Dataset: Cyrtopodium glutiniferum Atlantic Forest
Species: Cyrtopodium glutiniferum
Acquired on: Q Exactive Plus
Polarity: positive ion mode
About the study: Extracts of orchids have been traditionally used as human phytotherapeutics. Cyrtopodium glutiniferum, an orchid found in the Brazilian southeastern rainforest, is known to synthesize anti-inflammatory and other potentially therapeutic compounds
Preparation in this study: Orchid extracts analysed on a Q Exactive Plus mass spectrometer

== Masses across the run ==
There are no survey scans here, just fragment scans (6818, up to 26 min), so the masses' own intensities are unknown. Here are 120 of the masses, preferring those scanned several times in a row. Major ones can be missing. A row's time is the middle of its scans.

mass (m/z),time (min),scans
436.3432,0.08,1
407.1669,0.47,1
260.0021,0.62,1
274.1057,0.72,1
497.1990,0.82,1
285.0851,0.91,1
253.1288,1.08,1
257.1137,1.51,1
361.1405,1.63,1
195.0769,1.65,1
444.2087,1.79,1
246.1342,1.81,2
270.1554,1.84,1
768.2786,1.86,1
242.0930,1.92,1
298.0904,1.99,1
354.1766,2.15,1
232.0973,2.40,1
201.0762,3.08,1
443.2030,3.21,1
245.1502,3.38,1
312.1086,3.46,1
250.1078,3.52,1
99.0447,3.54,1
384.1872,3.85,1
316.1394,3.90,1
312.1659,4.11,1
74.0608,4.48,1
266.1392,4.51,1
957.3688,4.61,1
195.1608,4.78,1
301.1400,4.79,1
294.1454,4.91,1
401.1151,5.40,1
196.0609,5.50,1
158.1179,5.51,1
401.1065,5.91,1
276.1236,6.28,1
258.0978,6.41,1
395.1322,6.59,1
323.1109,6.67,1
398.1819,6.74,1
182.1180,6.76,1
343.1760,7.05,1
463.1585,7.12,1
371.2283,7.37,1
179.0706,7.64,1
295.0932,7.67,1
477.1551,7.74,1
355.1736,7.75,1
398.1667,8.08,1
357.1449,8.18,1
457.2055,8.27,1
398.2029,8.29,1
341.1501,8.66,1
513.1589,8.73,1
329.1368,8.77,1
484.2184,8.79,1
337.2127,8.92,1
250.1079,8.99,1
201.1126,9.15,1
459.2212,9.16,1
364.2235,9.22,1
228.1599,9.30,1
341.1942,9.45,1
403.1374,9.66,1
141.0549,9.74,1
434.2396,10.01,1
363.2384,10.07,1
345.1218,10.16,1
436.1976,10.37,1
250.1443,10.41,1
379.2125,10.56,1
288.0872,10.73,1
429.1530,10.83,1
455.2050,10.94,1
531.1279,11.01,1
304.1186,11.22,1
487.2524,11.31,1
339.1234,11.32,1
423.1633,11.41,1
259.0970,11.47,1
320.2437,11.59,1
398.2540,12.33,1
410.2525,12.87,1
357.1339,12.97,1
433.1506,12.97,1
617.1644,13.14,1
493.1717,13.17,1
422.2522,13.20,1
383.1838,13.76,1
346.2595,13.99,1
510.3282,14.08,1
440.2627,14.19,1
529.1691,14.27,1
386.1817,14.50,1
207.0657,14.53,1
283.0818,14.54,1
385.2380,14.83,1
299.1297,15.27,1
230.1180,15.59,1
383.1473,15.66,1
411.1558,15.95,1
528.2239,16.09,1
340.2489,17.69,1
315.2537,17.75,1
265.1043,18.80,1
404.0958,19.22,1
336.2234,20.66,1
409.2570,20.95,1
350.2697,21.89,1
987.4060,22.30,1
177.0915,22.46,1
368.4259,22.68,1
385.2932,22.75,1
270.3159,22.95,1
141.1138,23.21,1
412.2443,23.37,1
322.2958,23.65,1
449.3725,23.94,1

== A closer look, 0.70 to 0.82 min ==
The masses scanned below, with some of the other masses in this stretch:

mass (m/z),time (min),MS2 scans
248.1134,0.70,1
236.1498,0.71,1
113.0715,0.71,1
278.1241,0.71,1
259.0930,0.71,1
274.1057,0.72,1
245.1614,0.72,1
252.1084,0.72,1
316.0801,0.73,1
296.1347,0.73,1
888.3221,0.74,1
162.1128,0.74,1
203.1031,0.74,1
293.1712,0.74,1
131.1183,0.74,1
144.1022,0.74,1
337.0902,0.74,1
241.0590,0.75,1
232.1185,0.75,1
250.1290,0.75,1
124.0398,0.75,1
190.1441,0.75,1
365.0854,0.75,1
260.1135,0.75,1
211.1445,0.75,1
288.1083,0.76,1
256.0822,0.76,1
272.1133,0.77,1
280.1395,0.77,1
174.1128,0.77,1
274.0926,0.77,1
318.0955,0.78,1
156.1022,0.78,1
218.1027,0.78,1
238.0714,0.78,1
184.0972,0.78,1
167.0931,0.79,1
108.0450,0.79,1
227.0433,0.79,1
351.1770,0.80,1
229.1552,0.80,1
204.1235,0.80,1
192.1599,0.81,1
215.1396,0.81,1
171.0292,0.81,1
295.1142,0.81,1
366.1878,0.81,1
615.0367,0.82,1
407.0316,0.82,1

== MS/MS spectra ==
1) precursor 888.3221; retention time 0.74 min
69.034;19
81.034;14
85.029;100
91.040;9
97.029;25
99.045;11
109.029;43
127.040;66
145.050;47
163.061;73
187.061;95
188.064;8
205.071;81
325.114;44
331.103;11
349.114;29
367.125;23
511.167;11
Likely formula C32H54O27 ([M+NH4]+, ion C32H58NO27+).
Peaks:
- 69.034 C4H5O+
- 81.034 C5H5O+
- 85.029 C4H5O2+
- 91.040 C3H7O3+
- 97.029 C5H5O2+
- 99.045 C5H7O2+
- 109.029 C6H5O2+
- 127.040 C6H7O3+
- 145.050 C6H9O4+
- 163.061 C6H11O5+
- 187.061 C8H11O5+
- 205.071 C8H13O6+
- 325.114 C12H21O10+
- 349.114 C14H21O10+
- 367.125 C14H23O11+
- 511.167 C20H31O15+

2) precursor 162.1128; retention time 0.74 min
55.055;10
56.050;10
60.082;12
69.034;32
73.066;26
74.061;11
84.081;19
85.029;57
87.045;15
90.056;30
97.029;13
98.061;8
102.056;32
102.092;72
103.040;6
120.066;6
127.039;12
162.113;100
Composition C7H16NO3+; not identified further.
Peaks:
- 55.055 C4H7+ (C3H9NO3 lost)
- 56.050 C3H6N+ (C4H10O3 lost)
- 60.082 C3H10N+ (C4H6O3 lost)
- 69.034 C4H5O+
- 73.066 C4H9O+ (C3H7NO2 lost)
- 74.061 C3H8NO+ (C4H8O2 lost)
- 84.081 C5H10N+ (C2H6O3 lost)
- 85.029 C4H5O2+
- 87.045 C4H7O2+ (C3H9NO lost)
- 90.056 C3H8NO2+ (C4H8O lost)
- 98.061 C5H8NO+
- 102.056 C4H8NO2+ (C3H8O lost)
- 102.092 C5H12NO+ (C2H4O2 lost)
- 103.040 C4H7O3+ (C3H9N lost)
- 120.066 C4H10NO3+ (C3H6 lost)
- 162.113 precursor

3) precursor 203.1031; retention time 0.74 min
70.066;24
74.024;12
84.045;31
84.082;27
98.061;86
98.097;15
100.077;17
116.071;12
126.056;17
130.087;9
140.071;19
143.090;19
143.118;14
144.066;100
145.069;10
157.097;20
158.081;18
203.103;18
Composition C8H15N2O4+; not identified further.
Peaks:
- 70.066 C4H8N+ (C4H7NO4 lost)
- 74.024 C2H4NO2+ (C6H11NO2 lost)
- 84.045 C4H6NO+ (C4H9NO3 lost)
- 84.082 C5H10N+ (C3H5NO4 lost)
- 98.061 C5H8NO+ (C3H7NO3 lost)
- 98.097 C6H12N+ (C2H3NO4 lost)
- 100.077 C5H10NO+ (C3H5NO3 lost)
- 116.071 C5H10NO2+ (C3H5NO2 lost)
- 126.056 C6H8NO2+ (C2H7NO2 lost)
- 130.087 C6H12NO2+ (C2H3NO2 lost)
- 140.071 C7H10NO2+ (CH5NO2 lost)
- 144.066 C6H10NO3+ (C2H5NO lost)
- 157.097 C7H13N2O2+ (CH2O2 lost)
- 158.081 C7H12NO3+ (CH3NO lost)
- 203.103 precursor

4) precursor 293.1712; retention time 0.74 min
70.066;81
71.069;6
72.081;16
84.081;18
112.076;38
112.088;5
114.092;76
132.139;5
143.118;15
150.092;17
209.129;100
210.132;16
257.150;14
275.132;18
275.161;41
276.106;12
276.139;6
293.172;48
Likely formula C12H24N2O6 ([M+H]+, ion C12H25N2O6+).
Peaks:
- 70.066 C4H8N+
- 72.081 C4H10N+
- 84.081 C5H10N+
- 112.076 C6H10NO+ (C6H15NO5 lost)
- 114.092 C6H12NO+ (C6H13NO5 lost)
- 132.139 C7H18NO+ (C5H7NO5 lost)
- 143.118 C7H15N2O+ (C5H10O5 lost)
- 150.092 C9H12NO+
- 209.129 C11H17N2O2+
- 293.172 precursor
Possible structures for C12H24N2O6 [M+H]+ (probability):
- CC(=O)NCCCCNCC(=O)C(O)C(O)C(O)CO (in silico) (0.16)
- none of these (0.84)

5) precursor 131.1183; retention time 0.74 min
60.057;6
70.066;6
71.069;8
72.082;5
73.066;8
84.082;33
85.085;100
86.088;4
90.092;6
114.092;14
Composition C6H15N2O+; not identified further. Much of the strong signal is not assigned to this ion.

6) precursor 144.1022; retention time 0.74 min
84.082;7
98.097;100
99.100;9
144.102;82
Composition C7H14NO2+; not identified further.
Peaks:
- 84.082 C5H10N+ (C2H4O2 lost)
- 98.097 C6H12N+ (CH2O2 lost)
- 144.102 precursor

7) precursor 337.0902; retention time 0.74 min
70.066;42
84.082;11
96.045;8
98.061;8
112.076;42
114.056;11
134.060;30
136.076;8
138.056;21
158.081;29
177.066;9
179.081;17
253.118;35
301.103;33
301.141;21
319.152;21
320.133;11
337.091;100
Small ions: 138.056 C7H8NO2+, 136.076 C8H10NO+, 134.060 C8H8NO+, 114.056 C5H8NO2+, 112.076 C6H10NO+, 98.061 C5H8NO+, 96.045 C5H6NO+, 84.082 C5H10N+. Often a marker: 136.076 (tyrosine immonium), 84.082 (lysine or pipecolate immonium); isomers are possible. No confident formula. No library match.

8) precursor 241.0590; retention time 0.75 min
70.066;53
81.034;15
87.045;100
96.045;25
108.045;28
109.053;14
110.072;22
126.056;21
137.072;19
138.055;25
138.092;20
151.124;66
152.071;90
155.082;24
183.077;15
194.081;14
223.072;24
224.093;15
Likely formula C8H14N2O4 ([M+K]+, ion C8H14KN2O4+). Another ion of the same compound would help confirm this.
Peaks:
- 70.066 C4H8N+ (C4H6KNO4 lost)
- 81.034 C5H5O+ (C3H9KN2O3 lost)
- 87.045 C4H7O2+ (C4H7KN2O2 lost)
- 96.045 C5H6NO+ (C3H8KNO3 lost)
- 108.045 C6H6NO+
- 109.053 C6H7NO+•
- 126.056 C6H8NO2+ (C2H6KNO2 lost)
- 137.072 C7H9N2O+
- 138.055 C7H8NO2+
- 138.092 C8H12NO+ (H2KNO3 lost)
- 152.071 C8H10NO2+
- 155.082 C7H11N2O2+ (CH3KO2 lost)
- 183.077 C8H11N2O3+

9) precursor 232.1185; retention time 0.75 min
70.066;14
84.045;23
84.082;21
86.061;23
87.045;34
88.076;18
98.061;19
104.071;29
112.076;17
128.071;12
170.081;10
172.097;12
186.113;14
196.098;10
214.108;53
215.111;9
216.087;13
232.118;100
Composition C10H18NO5+; not identified further.
Peaks:
- 70.066 C4H8N+ (C6H10O5 lost)
- 84.045 C4H6NO+ (C6H12O4 lost)
- 84.082 C5H10N+ (C5H8O5 lost)
- 86.061 C4H8NO+ (C6H10O4 lost)
- 87.045 C4H7O2+ (C6H11NO3 lost)
- 88.076 C4H10NO+ (C6H8O4 lost)
- 98.061 C5H8NO+ (C5H10O4 lost)
- 104.071 C4H10NO2+ (C6H8O3 lost)
- 112.076 C6H10NO+ (C4H8O4 lost)
- 128.071 C6H10NO2+ (C4H8O3 lost)
- 170.081 C8H12NO3+ (C2H6O2 lost)
- 172.097 C8H14NO3+ (C2H4O2 lost)
- 186.113 C9H16NO3+ (CH2O2 lost)
- 196.098 C10H14NO3+ (2 H2O lost)
- 214.108 C10H16NO4+ (H2O lost)
- 216.087 C9H14NO5+ (CH4 lost)
- 232.118 precursor

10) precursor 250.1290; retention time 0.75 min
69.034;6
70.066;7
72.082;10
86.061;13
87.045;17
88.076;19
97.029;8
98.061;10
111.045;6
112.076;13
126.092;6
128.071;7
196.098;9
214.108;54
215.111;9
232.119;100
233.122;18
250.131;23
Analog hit: a known compound | O=CC(NCC(O)C(O)CO)C(O)C(O)C(O)CO | [M+H]+ | delta -34.0055 | -H2O2. That gives C10H19NO6 ([M+H]+). The link is tentative.
Peaks:
- 69.034 C4H5O+ (C6H15NO5 lost)
- 70.066 C4H8N+ (C6H12O6 lost)
- 86.061 C4H8NO+ (C6H12O5 lost)
- 87.045 C4H7O2+ (C6H13NO4 lost)
- 88.076 C4H10NO+ (C6H10O5 lost)
- 97.029 C5H5O2+
- 98.061 C5H8NO+ (C5H12O5 lost)
- 112.076 C6H10NO+ (C4H10O5 lost)
- 128.071 C6H10NO2+ (C4H10O4 lost)
- 196.098 C10H14NO3+ (3 H2O lost)
- 214.108 C10H16NO4+ (2 H2O lost)
- 232.119 C10H18NO5+ (H2O lost)
- 250.131 precursor

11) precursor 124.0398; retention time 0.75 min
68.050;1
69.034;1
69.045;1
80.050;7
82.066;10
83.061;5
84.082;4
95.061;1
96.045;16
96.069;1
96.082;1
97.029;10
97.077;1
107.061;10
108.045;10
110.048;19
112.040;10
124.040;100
Best ion formula, uncertain: C6H6NO2+.

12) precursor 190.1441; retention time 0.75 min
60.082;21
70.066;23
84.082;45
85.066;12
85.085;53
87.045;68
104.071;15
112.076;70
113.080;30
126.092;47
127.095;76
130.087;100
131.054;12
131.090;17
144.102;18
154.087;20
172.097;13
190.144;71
Likely formula C9H19NO3 ([M+H]+, ion C9H20NO3+).
Peaks:
- 60.082 C3H10N+ (C6H10O3 lost)
- 70.066 C4H8N+ (C5H12O3 lost)
- 84.082 C5H10N+ (C4H10O3 lost)
- 85.066 C5H9O+ (C4H11NO2 lost)
- 87.045 C4H7O2+ (C5H13NO lost)
- 104.071 C4H10NO2+ (C5H10O lost)
- 112.076 C6H10NO+
- 126.092 C7H12NO+
- 130.087 C6H12NO2+ (C3H8O lost)
- 144.102 C7H14NO2+ (C2H6O lost)
- 190.144 precursor

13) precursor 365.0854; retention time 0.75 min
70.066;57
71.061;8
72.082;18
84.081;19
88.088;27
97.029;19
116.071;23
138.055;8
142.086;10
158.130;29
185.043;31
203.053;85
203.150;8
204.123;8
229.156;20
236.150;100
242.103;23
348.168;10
Small ions: 158.130 C7H16N3O+, 116.071 C5H10NO2+, 97.029 C5H5O2+, 88.088 C3H10N3+, 84.081 C5H10N+, 72.082 C4H10N+. Often a marker: 84.081 (lysine or pipecolate immonium); isomers are possible. No confident formula. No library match.

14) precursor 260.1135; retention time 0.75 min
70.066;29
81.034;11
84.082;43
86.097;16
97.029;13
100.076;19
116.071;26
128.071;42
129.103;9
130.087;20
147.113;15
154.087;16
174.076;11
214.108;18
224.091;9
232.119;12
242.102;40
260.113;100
Composition C11H18NO6+; not identified further.
Peaks:
- 70.066 C4H8N+ (C7H10O6 lost)
- 81.034 C5H5O+ (C6H13NO5 lost)
- 84.082 C5H10N+ (C6H8O6 lost)
- 86.097 C5H12N+ (C6H6O6 lost)
- 97.029 C5H5O2+ (C6H13NO4 lost)
- 100.076 C5H10NO+ (C6H8O5 lost)
- 116.071 C5H10NO2+ (C6H8O4 lost)
- 128.071 C6H10NO2+ (C5H8O4 lost)
- 130.087 C6H12NO2+ (C5H6O4 lost)
- 154.087 C8H12NO2+ (C3H6O4 lost)
- 174.076 C7H12NO4+ (C4H6O2 lost)
- 214.108 C10H16NO4+ (CH2O2 lost)
- 232.119 C10H18NO5+ (CO lost)
- 260.113 precursor

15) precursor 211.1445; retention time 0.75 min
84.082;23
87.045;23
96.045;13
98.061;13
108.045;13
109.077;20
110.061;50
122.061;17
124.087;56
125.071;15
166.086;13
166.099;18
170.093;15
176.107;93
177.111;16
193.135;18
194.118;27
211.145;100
Composition C11H19N2O2+; not identified further.
Peaks:
- 84.082 C5H10N+ (C6H9NO2 lost)
- 87.045 C4H7O2+ (C7H12N2 lost)
- 96.045 C5H6NO+ (C6H13NO lost)
- 98.061 C5H8NO+ (C6H11NO lost)
- 108.045 C6H6NO+ (C5H13NO lost)
- 109.077 C6H9N2+ (C5H10O2 lost)
- 110.061 C6H8NO+ (C5H11NO lost)
- 122.061 C7H8NO+ (C4H11NO lost)
- 125.071 C6H9N2O+ (C5H10O lost)
- 166.086 C9H12NO2+ (C2H7N lost)
- 176.107 C11H14NO+ (H2O + NH3 lost)
- 193.135 C11H17N2O+ (H2O lost)
- 194.118 C11H16NO2+ (NH3 lost)
- 211.145 precursor

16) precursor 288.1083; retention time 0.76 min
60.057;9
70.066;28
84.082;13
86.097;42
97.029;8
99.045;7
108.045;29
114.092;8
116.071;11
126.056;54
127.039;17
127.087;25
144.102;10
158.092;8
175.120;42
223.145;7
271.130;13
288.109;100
Likely formula C12H17NO7 ([M+H]+, ion C12H18NO7+).
Peaks:
- 70.066 C4H8N+
- 84.082 C5H10N+
- 86.097 C5H12N+
- 97.029 C5H5O2+ (C7H13NO5 lost)
- 99.045 C5H7O2+ (C7H11NO5 lost)
- 108.045 C6H6NO+ (C6H12O6 lost)
- 114.092 C6H12NO+ (C6H6O6 lost)
- 116.071 C5H10NO2+ (C7H8O5 lost)
- 126.056 C6H8NO2+ (C6H10O5 lost)
- 127.039 C6H7O3+ (C6H11NO4 lost)
- 144.102 C7H14NO2+ (C5H4O5 lost)
- 288.109 precursor

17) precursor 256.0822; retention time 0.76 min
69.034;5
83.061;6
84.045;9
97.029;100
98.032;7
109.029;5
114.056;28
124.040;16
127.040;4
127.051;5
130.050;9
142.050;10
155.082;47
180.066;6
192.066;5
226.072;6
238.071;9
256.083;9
Composition C11H14NO6+; not identified further. A better scan would help confirm this.
Peaks:
- 69.034 C4H5O+ (C7H9NO5 lost)
- 84.045 C4H6NO+ (C7H8O5 lost)
- 97.029 C5H5O2+ (C6H9NO4 lost)
- 109.029 C6H5O2+ (C5H9NO4 lost)
- 114.056 C5H8NO2+ (C6H6O4 lost)
- 124.040 C6H6NO2+ (C5H8O4 lost)
- 127.040 C6H7O3+ (C5H7NO3 lost)
- 130.050 C5H8NO3+ (C6H6O3 lost)
- 142.050 C6H8NO3+ (C5H6O3 lost)
- 180.066 C9H10NO3+ (C2H4O3 lost)
- 192.066 C10H10NO3+ (CH2O2 + H2O lost)
- 226.072 C10H12NO5+ (CH2O lost)
- 238.071 C11H12NO5+ (H2O lost)
- 256.083 precursor

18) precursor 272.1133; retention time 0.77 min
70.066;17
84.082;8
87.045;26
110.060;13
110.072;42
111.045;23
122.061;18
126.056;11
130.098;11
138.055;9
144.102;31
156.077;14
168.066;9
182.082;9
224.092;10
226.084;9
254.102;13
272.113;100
Likely formula C12H17NO6 ([M+H]+, ion C12H18NO6+). A better scan would help confirm this.
Peaks:
- 70.066 C4H8N+
- 84.082 C5H10N+ (C7H8O6 lost)
- 87.045 C4H7O2+ (C8H11NO4 lost)
- 110.060 C6H8NO+ (C6H10O5 lost)
- 111.045 C6H7O2+ (C6H11NO4 lost)
- 122.061 C7H8NO+ (C5H10O5 lost)
- 126.056 C6H8NO2+ (C6H10O4 lost)
- 138.055 C7H8NO2+ (C5H10O4 lost)
- 144.102 C7H14NO2+ (C5H4O4 lost)
- 168.066 C8H10NO3+ (C4H8O3 lost)
- 182.082 C9H12NO3+ (C3H6O3 lost)
- 224.092 C11H14NO4+ (CH4O2 lost)
- 272.113 precursor

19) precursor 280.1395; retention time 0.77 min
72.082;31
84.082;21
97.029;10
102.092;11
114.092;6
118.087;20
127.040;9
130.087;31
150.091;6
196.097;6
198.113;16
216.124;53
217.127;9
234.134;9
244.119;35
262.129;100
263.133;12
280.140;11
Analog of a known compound (CC(C)(C)C(N)C(=O)OCC(=O)C(O)C(O)C(O)CO); mass difference -14.0157, -CH2. That gives C11H21NO7 ([M+H]+). The scaffold is a hypothesis.
Peaks:
- 72.082 C4H10N+
- 84.082 C5H10N+ (C6H12O7 lost)
- 97.029 C5H5O2+
- 102.092 C5H12NO+ (C6H10O6 lost)
- 114.092 C6H12NO+ (C5H10O6 lost)
- 118.087 C5H12NO2+ (C6H10O5 lost)
- 130.087 C6H12NO2+ (C5H10O5 lost)
- 150.091 C9H12NO+
- 196.097 C10H14NO3+
- 198.113 C10H16NO3+
- 216.124 C10H18NO4+ (CH2O2 + H2O lost)
- 234.134 C10H20NO5+ (CH2O2 lost)
- 244.119 C11H18NO5+ (2 H2O lost)
- 262.129 C11H20NO6+ (H2O lost)
- 280.140 precursor

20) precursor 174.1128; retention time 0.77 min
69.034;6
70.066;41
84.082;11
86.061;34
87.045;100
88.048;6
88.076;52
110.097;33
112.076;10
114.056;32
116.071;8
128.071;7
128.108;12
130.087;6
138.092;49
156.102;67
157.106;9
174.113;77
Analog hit: a known compound | CC(CO)NCCCC(=O)O | [M+H]+ | delta +12.0000 | +C. That gives C8H15NO3 ([M+H]+). The link is tentative.
Peaks:
- 69.034 C4H5O+ (C4H11NO2 lost)
- 70.066 C4H8N+ (C4H8O3 lost)
- 86.061 C4H8NO+ (C4H8O2 lost)
- 87.045 C4H7O2+ (C4H9NO lost)
- 88.076 C4H10NO+ (C4H6O2 lost)
- 110.097 C7H12N+ (CH2O2 + H2O lost)
- 116.071 C5H10NO2+ (C3H6O lost)
- 138.092 C8H12NO+ (2 H2O lost)
- 156.102 C8H14NO2+ (H2O lost)
- 174.113 precursor

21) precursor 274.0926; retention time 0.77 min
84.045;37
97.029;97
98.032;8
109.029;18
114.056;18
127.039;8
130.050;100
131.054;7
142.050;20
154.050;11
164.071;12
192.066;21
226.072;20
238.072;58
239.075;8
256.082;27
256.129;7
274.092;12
Composition C11H16NO7+; not identified further.
Peaks:
- 84.045 C4H6NO+ (C7H10O6 lost)
- 97.029 C5H5O2+ (C6H11NO5 lost)
- 109.029 C6H5O2+ (C5H11NO5 lost)
- 114.056 C5H8NO2+ (C6H8O5 lost)
- 127.039 C6H7O3+ (C5H9NO4 lost)
- 130.050 C5H8NO3+ (C6H8O4 lost)
- 142.050 C6H8NO3+ (C5H8O4 lost)
- 154.050 C7H8NO3+ (C4H8O4 lost)
- 164.071 C9H10NO2+ (C2H6O5 lost)
- 192.066 C10H10NO3+
- 226.072 C10H12NO5+ (CH4O2 lost)
- 238.072 C11H12NO5+ (2 H2O lost)
- 256.082 C11H14NO6+ (H2O lost)
- 274.092 precursor

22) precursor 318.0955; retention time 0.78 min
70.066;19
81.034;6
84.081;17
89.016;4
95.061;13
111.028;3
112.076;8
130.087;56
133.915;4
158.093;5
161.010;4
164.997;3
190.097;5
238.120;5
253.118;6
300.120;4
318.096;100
Comes out with scan 19, and the two masses fit one molecule, C11H21NO7, as [M+H]+ there and [M+K]+ here. The ion is then C11H21KNO7+.
Peaks:
- 70.066 C4H8N+
- 81.034 C5H5O+
- 84.081 C5H10N+
- 112.076 C6H10NO+
- 130.087 C6H12NO2+ (C5H9KO5 lost)
- 318.096 precursor

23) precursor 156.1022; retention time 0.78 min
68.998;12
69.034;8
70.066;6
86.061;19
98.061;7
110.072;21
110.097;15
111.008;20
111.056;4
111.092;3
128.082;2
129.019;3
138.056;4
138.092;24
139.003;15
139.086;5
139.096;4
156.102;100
Appears at about the same time as scan 20, and together they fit one molecule, C8H15NO3, as [M+H]+ there and [M+H-H2O]+ here. That would make the ion C8H14NO2+.
Peaks:
- 68.998 C3HO2+ (C5H13N lost)
- 69.034 C4H5O+ (C4H9NO lost)
- 70.066 C4H8N+ (C4H6O2 lost)
- 86.061 C4H8NO+ (C4H6O lost)
- 98.061 C5H8NO+ (C3H6O lost)
- 110.097 C7H12N+ (CH2O2 lost)
- 138.092 C8H12NO+ (H2O lost)
- 156.102 precursor

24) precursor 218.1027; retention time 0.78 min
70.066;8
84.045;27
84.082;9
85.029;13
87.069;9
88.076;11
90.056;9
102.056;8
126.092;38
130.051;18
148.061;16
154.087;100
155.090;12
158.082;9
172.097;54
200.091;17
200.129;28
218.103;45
Likely formula C9H15NO5 ([M+H]+, ion C9H16NO5+).
Peaks:
- 70.066 C4H8N+ (C5H8O5 lost)
- 84.045 C4H6NO+ (C5H10O4 lost)
- 84.082 C5H10N+ (C4H6O5 lost)
- 85.029 C4H5O2+ (C5H11NO3 lost)
- 88.076 C4H10NO+ (C5H6O4 lost)
- 90.056 C3H8NO2+ (C6H8O3 lost)
- 102.056 C4H8NO2+ (C5H8O3 lost)
- 126.092 C7H12NO+ (C2H4O4 lost)
- 130.051 C5H8NO3+ (C4H8O2 lost)
- 148.061 C5H10NO4+ (C4H6O lost)
- 154.087 C8H12NO2+ (CH2O2 + H2O lost)
- 158.082 C7H12NO3+ (C2H4O2 lost)
- 172.097 C8H14NO3+ (CH2O2 lost)
- 218.103 precursor
Possible structures for C9H15NO5 [M+H]+ (probability):
- CC(=O)C(C)NC(CCC(=O)O)C(=O)O (in silico) (0.18)
- none of these (0.82)

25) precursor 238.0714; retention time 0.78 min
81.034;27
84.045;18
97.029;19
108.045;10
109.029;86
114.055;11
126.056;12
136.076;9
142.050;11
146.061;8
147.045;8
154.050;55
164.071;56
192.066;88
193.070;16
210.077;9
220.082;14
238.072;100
Composition C11H12NO5+; not identified further.
Peaks:
- 81.034 C5H5O+ (C6H7NO4 lost)
- 84.045 C4H6NO+ (C7H6O4 lost)
- 97.029 C5H5O2+ (C6H7NO3 lost)
- 108.045 C6H6NO+ (C5H6O4 lost)
- 109.029 C6H5O2+ (C5H7NO3 lost)
- 114.055 C5H8NO2+ (C6H4O3 lost)
- 126.056 C6H8NO2+ (C5H4O3 lost)
- 136.076 C8H10NO+ (C3H2O4 lost)
- 142.050 C6H8NO3+ (C5H4O2 lost)
- 146.061 C9H8NO+ (C2H4O4 lost)
- 147.045 C9H7O2+ (C2H5NO3 lost)
- 154.050 C7H8NO3+ (C4H4O2 lost)
- 164.071 C9H10NO2+ (C2H2O3 lost)
- 192.066 C10H10NO3+ (CH2O2 lost)
- 210.077 C10H12NO4+ (CO lost)
- 238.072 precursor

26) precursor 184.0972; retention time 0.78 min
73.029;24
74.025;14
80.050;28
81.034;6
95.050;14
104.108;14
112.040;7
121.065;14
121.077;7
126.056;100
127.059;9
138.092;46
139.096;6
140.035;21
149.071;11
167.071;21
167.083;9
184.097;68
Composition C9H14NO3+; not identified further. Class: Carboxylic acids and derivatives.
Peaks:
- 73.029 C3H5O2+ (C6H9NO lost)
- 74.025 C2H4NO2+ (C7H10O lost)
- 80.050 C5H6N+ (C4H8O3 lost)
- 81.034 C5H5O+ (C4H9NO2 lost)
- 95.050 C6H7O+ (C3H7NO2 lost)
- 112.040 C5H6NO2+ (C4H8O lost)
- 121.065 C8H9O+ (CH5NO2 lost)
- 126.056 C6H8NO2+ (C3H6O lost)
- 138.092 C8H12NO+ (CH2O2 lost)
- 140.035 C6H6NO3+ (C3H8 lost)
- 167.071 C9H11O3+ (NH3 lost)
- 184.097 precursor

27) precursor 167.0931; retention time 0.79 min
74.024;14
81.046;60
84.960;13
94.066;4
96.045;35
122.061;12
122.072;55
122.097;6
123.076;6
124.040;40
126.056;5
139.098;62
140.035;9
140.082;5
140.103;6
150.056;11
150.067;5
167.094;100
Likely formula C7H10N4O ([M+H]+, ion C7H11N4O+).
Peaks:
- 81.046 C4H5N2+ (C3H6N2O lost)
- 94.066 C6H8N+ (CH3N3O lost)
- 96.045 C5H6NO+ (C2H5N3 lost)
- 122.072 C6H8N3+ (CH3NO lost)
- 139.098 C6H11N4+ (CO lost)
- 140.082 C6H10N3O+ (HCN lost)
- 150.067 C7H8N3O+ (NH3 lost)
- 167.094 precursor
Possible structures for C7H10N4O [M+H]+ (probability):
- 4-amino-5-formamidomethyl-2-methylpyrimidine, Cc1ncc(CNC=O)c(N)n1 (0.41)
- none of these (0.59)

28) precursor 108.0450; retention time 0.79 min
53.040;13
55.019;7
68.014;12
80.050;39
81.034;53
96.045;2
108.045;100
Best ion formula, uncertain: C6H6NO+.
Peaks:
- 53.040 C4H5+ (C2HNO lost)
- 55.019 C3H3O+ (C3H3N lost)
- 68.014 C3H2NO+ (C3H4 lost)
- 80.050 C5H6N+ (CO lost)
- 81.034 C5H5O+ (HCN lost)
- 108.045 precursor
Possible structures for C6H7NO2 [M+H-H2O]+ (probability):
- 3-amino-4-hydroxycyclohexa-2,5-dien-1-one, NC1=CC(=O)C=CC1O (0.17)
- 6-(hydroxymethyl)pyridin-3-ol, OCc1ccc(O)cn1 (0.07)
- 2-(hydroxymethyl)-3H-pyridin-4-one, O=C1C=CN=C(CO)C1 (0.05)
- none of these (0.71)

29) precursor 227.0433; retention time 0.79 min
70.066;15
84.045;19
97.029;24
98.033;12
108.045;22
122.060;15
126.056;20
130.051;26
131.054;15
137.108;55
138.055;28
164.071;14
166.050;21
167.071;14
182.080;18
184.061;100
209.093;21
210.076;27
Small ions: 130.051 C5H8NO3+, 108.045 C6H6NO+, 97.029 C5H5O2+, 84.045 C4H6NO+. Often a marker: 84.045 (glutamate or glutamine fragment); isomers are possible. No confident formula. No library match.

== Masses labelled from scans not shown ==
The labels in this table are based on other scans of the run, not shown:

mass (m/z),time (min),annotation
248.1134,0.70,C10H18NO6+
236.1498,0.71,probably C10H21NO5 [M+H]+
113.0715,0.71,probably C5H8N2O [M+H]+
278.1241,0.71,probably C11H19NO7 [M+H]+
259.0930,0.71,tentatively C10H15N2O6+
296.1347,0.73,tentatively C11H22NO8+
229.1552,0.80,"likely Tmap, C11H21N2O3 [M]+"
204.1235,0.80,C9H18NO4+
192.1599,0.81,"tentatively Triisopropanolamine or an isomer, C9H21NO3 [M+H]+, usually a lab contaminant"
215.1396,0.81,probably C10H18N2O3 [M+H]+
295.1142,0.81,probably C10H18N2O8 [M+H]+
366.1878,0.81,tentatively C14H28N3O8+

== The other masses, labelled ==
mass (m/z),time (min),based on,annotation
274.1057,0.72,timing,probably [M+K]+ of the molecule that gives 236.1498 (C10H21NO5)
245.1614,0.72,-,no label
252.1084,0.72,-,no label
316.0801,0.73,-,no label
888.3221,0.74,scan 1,probably C32H54O27 [M+NH4]+
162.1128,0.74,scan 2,C7H16NO3+
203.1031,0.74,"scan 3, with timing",probably [M+H]+ of the molecule that gives 241.0590 (C8H14N2O4)
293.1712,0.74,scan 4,probably C12H24N2O6 [M+H]+
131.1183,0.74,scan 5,probably C6H15N2O+ (the spectrum may be mixed)
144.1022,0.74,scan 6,C7H14NO2+
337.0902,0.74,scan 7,no label
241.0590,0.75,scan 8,probably C8H14N2O4 [M+K]+
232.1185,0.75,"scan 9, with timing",probably [M+H-H2O]+ of the molecule that gives 250.1290 (C10H19NO6)
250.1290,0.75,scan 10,probably C10H19NO6 [M+H]+
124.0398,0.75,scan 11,tentatively C6H6NO2+
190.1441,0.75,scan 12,probably C9H19NO3 [M+H]+
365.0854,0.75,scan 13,no label
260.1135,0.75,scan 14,C11H18NO6+
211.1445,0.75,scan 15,C11H19N2O2+
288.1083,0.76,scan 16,probably C12H17NO7 [M+H]+
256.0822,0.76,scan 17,probably C11H14NO6+
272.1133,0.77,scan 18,probably C12H17NO6 [M+H]+
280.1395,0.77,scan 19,probably C11H21NO7 [M+H]+
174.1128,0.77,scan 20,probably C8H15NO3 [M+H]+
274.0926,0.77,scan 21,C11H16NO7+
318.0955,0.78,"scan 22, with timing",probably [M+K]+ of the molecule that gives 280.1395 (C11H21NO7)
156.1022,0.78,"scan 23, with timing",probably [M+H-H2O]+ of the molecule that gives 174.1128 (C8H15NO3)
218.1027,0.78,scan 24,probably C9H15NO5 [M+H]+
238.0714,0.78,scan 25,C11H12NO5+
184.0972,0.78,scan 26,C9H14NO3+
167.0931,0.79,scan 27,probably C7H10N4O [M+H]+
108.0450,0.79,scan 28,tentatively C6H6NO+
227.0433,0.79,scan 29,no label
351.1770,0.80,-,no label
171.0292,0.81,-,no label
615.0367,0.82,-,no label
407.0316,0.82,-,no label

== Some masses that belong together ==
- At 0.71 min, 2 masses probably come from one molecule, C10H21NO5: 236.1498 [M+H]+ and 274.1057 [M+K]+.
- At 0.75 min, 2 masses probably come from one molecule, C8H14N2O4: 241.0590 [M+K]+ and 203.1031 [M+H]+.
- At 0.75 min, 2 masses probably come from one molecule, C10H19NO6: 250.1290 [M+H]+ and 232.1185 [M+H-H2O]+.
- At 0.77 min, 2 masses probably come from one molecule, C11H21NO7: 280.1395 [M+H]+ and 318.0955 [M+K]+.
- At 0.77 min, 2 masses probably come from one molecule, C8H15NO3: 174.1128 [M+H]+ and 156.1022 [M+H-H2O]+.